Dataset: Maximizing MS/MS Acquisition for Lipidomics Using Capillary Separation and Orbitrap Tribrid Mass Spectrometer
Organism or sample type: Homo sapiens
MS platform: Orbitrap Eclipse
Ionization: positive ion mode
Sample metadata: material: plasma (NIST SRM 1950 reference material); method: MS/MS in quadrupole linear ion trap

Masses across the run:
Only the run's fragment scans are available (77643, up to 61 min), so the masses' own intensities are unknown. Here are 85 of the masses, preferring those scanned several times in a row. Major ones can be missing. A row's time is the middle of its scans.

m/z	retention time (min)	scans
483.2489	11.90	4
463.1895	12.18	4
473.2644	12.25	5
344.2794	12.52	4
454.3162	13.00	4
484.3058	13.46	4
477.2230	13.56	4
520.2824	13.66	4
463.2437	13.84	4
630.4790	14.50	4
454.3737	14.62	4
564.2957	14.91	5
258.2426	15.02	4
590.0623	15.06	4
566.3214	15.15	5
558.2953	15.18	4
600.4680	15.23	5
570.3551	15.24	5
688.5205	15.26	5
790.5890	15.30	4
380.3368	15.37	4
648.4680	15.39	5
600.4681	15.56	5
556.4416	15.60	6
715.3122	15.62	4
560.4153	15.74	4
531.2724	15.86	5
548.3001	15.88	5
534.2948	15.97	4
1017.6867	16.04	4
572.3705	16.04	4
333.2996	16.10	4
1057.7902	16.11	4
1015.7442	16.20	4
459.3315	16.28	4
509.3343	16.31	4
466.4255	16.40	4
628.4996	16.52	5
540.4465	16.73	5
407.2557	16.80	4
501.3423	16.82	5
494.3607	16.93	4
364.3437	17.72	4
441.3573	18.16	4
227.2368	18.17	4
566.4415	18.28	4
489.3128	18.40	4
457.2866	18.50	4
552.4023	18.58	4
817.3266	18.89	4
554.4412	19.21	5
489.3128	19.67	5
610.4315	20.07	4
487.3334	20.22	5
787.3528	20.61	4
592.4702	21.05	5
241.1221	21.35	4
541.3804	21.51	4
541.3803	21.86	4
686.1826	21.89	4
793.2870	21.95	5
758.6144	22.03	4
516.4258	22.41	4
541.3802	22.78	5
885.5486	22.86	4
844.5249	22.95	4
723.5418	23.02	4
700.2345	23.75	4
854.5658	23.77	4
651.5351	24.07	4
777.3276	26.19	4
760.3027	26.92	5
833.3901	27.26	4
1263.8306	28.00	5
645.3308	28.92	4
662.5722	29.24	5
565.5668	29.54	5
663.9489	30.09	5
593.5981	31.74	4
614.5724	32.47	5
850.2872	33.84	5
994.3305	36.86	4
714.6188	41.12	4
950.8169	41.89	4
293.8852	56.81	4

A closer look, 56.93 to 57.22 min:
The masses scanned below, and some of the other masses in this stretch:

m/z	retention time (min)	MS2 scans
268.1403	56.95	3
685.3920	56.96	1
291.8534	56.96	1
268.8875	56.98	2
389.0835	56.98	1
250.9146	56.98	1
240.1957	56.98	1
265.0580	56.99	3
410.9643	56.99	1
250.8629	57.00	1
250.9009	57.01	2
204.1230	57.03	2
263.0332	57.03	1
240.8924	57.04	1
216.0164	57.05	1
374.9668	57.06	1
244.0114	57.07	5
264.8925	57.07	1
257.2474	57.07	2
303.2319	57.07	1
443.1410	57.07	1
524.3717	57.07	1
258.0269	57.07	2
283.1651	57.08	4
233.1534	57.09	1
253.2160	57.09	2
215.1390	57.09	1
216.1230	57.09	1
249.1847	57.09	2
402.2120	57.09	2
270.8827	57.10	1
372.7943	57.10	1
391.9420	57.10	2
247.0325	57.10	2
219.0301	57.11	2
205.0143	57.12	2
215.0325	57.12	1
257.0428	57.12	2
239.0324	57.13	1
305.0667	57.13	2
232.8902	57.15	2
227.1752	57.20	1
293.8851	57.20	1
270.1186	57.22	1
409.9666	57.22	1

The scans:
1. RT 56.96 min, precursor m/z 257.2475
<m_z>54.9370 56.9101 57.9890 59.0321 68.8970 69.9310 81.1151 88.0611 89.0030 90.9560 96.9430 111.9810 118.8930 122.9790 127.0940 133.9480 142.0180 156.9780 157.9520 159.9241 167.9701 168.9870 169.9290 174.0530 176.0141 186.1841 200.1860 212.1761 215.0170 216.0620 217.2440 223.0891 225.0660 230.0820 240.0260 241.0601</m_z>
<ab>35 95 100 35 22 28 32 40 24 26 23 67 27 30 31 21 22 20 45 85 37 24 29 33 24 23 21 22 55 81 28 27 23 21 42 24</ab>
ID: Tentative composition C16H33O2+. Some main peaks are unassigned, so the spectrum may be mixed.

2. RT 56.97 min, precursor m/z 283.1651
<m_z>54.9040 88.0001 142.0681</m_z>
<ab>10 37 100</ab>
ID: Tentative composition C14H23N2O4+. A better scan would help confirm this. Some main peaks are unassigned, so the spectrum may be mixed.

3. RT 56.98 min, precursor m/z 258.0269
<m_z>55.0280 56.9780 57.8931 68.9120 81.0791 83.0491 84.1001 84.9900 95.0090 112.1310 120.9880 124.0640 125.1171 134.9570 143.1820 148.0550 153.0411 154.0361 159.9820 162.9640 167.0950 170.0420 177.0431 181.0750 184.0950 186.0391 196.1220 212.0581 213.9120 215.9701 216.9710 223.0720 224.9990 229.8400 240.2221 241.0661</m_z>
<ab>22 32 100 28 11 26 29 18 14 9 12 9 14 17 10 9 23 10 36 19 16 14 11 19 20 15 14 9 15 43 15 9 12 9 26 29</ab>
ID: No confident formula. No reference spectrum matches.

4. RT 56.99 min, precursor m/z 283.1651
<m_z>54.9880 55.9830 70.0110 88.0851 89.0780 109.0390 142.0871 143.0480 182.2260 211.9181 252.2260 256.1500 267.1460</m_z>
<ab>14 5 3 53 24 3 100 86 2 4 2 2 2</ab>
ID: Tentative composition C14H23N2O4+. A better scan would help confirm this.

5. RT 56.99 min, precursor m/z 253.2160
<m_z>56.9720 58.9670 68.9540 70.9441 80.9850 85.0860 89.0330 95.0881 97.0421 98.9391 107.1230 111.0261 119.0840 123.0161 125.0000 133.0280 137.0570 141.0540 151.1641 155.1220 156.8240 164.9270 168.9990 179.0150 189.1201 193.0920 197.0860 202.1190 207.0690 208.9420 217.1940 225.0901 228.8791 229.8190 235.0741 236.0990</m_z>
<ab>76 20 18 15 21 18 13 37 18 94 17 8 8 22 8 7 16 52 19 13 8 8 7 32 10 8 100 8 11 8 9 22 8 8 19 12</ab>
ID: Tentative composition C16H29O2+. Some main peaks are unassigned, so the spectrum may be mixed.

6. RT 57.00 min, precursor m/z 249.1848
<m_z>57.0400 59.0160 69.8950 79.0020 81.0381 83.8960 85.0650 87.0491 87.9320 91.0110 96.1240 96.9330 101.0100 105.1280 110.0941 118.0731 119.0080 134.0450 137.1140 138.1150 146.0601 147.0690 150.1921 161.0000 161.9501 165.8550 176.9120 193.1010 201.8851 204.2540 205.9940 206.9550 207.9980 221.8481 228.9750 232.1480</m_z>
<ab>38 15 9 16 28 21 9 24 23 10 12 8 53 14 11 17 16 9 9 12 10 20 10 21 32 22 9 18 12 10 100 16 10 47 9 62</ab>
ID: No confident formula. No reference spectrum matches.

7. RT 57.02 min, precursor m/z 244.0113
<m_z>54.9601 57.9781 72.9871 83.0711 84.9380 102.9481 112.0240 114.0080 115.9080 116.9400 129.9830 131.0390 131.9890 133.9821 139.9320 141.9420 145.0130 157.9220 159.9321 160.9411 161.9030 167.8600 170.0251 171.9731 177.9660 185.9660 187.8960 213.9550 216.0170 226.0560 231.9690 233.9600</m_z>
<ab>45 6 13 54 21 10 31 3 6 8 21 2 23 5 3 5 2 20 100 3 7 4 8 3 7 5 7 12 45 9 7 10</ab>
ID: Reads as inorganic or metal-containing ion.

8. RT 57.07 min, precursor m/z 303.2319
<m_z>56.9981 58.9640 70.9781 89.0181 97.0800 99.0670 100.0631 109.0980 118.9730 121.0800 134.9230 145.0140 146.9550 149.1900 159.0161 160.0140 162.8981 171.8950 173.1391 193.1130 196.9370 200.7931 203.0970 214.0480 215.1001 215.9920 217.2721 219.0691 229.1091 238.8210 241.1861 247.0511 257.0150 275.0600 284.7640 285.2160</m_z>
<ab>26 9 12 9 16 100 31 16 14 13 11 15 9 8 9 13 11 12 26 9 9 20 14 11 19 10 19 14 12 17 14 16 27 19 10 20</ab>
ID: Tentative composition C20H31O2+. Some main peaks are unassigned, so the spectrum may be mixed.

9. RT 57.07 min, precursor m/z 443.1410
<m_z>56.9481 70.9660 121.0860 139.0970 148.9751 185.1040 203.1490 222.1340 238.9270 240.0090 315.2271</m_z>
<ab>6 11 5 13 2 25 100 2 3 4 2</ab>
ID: No confident formula. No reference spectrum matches.

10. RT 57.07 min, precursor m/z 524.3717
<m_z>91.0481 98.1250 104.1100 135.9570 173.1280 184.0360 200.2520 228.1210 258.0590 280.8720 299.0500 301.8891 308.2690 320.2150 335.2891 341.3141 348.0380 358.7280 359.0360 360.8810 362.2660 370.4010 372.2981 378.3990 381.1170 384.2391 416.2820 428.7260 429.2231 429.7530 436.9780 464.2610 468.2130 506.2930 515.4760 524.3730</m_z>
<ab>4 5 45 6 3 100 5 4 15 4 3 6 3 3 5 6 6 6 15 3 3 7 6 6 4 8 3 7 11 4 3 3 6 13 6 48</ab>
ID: Tentative composition C26H55NO7P+. Class: Glycerophospholipids.
Peak formulas, by exact mass: 184.0360 C4H11NO5P+ | 524.3730 C26H55NO7P+ (precursor)

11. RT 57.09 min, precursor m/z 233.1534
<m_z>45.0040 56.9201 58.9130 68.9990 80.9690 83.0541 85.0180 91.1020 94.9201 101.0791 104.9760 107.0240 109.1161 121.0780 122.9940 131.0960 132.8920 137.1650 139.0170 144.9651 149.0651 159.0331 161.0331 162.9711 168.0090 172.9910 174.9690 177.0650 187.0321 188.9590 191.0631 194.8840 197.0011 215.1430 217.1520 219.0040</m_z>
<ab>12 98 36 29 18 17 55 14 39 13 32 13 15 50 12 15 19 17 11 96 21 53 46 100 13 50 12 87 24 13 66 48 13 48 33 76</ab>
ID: Tentative composition C15H21O2+. Some main peaks are unassigned, so the spectrum may be mixed.

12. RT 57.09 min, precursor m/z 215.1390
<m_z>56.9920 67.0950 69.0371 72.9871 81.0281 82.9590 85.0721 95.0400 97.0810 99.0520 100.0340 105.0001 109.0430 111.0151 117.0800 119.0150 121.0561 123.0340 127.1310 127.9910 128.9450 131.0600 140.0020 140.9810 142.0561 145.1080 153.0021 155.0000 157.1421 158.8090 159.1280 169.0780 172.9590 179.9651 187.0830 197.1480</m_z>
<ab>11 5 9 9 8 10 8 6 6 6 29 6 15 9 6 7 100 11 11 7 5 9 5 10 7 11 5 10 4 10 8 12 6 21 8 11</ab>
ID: Tentative composition C10H19N2O3+. Some main peaks are unassigned, so the spectrum may be mixed.

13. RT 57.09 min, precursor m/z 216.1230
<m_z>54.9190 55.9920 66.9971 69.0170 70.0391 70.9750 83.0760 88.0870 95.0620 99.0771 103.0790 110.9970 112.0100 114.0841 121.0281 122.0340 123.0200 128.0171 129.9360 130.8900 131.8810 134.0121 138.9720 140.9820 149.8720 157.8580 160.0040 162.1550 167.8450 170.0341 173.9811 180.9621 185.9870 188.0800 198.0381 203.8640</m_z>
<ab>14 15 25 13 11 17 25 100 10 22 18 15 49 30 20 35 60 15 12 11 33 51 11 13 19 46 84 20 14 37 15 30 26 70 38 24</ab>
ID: Tentative composition C10H18NO4+. Some main peaks are unassigned, so the spectrum may be mixed.

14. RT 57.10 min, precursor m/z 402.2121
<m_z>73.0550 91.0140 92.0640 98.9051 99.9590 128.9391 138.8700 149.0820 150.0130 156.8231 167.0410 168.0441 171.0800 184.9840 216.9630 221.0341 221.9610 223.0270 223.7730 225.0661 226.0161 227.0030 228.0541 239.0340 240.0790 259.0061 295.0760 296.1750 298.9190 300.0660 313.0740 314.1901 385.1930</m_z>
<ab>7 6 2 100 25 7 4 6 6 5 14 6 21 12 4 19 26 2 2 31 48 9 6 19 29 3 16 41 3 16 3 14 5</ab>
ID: Reads as siloxane background ion. A better scan would help confirm this.

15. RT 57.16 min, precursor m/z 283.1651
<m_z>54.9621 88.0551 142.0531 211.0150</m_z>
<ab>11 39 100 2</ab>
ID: Tentative composition C14H23N2O4+. A better scan would help confirm this.
Peak formulas, by exact mass: 142.0531 C9H6N2+•

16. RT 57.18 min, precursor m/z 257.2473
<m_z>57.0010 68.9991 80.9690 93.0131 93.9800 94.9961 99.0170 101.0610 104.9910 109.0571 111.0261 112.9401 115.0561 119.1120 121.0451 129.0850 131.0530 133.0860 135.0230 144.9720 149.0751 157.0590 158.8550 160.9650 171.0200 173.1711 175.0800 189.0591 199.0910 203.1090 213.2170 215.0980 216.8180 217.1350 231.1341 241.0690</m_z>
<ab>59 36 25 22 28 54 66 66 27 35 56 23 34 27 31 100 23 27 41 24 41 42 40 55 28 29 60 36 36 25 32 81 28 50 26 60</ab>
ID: Tentative composition C16H33O2+. Some main peaks are unassigned, so the spectrum may be mixed.

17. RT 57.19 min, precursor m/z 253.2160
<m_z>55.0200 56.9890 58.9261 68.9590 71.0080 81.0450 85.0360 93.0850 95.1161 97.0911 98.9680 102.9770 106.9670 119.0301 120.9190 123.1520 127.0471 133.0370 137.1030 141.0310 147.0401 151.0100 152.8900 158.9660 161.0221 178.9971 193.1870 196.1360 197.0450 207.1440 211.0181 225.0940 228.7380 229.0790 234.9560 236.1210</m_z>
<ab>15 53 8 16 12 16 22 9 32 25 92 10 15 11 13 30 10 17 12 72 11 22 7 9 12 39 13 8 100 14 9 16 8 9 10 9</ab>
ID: No confident formula. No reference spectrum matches.

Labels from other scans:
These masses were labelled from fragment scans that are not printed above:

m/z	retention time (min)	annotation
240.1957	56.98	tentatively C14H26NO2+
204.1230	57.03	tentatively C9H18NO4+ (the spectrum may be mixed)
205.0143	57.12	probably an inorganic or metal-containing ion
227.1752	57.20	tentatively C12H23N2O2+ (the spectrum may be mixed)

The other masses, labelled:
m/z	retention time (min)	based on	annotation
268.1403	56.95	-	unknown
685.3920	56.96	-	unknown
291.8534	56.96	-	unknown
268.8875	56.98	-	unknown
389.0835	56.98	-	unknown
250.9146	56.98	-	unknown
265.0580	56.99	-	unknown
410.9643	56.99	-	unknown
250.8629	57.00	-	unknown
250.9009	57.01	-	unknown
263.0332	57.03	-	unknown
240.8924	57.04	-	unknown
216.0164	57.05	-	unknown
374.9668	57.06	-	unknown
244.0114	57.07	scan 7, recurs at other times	probably an inorganic or metal-containing ion (perhaps background, or a peak's tail)
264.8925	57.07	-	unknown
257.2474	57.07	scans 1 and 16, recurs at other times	tentatively C16H33O2+ (the spectrum may be mixed) (perhaps background, or a peak's tail)
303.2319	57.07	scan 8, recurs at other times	tentatively C20H31O2+ (the spectrum may be mixed) (perhaps background, or a peak's tail)
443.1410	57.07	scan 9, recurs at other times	unknown (perhaps background, or a peak's tail)
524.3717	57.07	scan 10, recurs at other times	tentatively C26H55NO7P+ (perhaps background, or a peak's tail)
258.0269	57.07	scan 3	unknown
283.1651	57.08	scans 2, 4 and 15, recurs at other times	tentatively C14H23N2O4+ (the spectrum may be mixed) (perhaps background, or a peak's tail)
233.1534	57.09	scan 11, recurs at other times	tentatively C15H21O2+ (the spectrum may be mixed) (perhaps background, or a peak's tail)
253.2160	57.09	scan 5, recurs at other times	tentatively C16H29O2+ (the spectrum may be mixed) (perhaps background, or a peak's tail)
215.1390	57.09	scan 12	tentatively C10H19N2O3+ (the spectrum may be mixed)
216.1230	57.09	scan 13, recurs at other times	tentatively C10H18NO4+ (the spectrum may be mixed) (perhaps background, or a peak's tail)
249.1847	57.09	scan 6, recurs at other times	unknown (perhaps background, or a peak's tail)
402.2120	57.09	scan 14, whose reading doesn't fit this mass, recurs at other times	unknown (perhaps background, or a peak's tail)
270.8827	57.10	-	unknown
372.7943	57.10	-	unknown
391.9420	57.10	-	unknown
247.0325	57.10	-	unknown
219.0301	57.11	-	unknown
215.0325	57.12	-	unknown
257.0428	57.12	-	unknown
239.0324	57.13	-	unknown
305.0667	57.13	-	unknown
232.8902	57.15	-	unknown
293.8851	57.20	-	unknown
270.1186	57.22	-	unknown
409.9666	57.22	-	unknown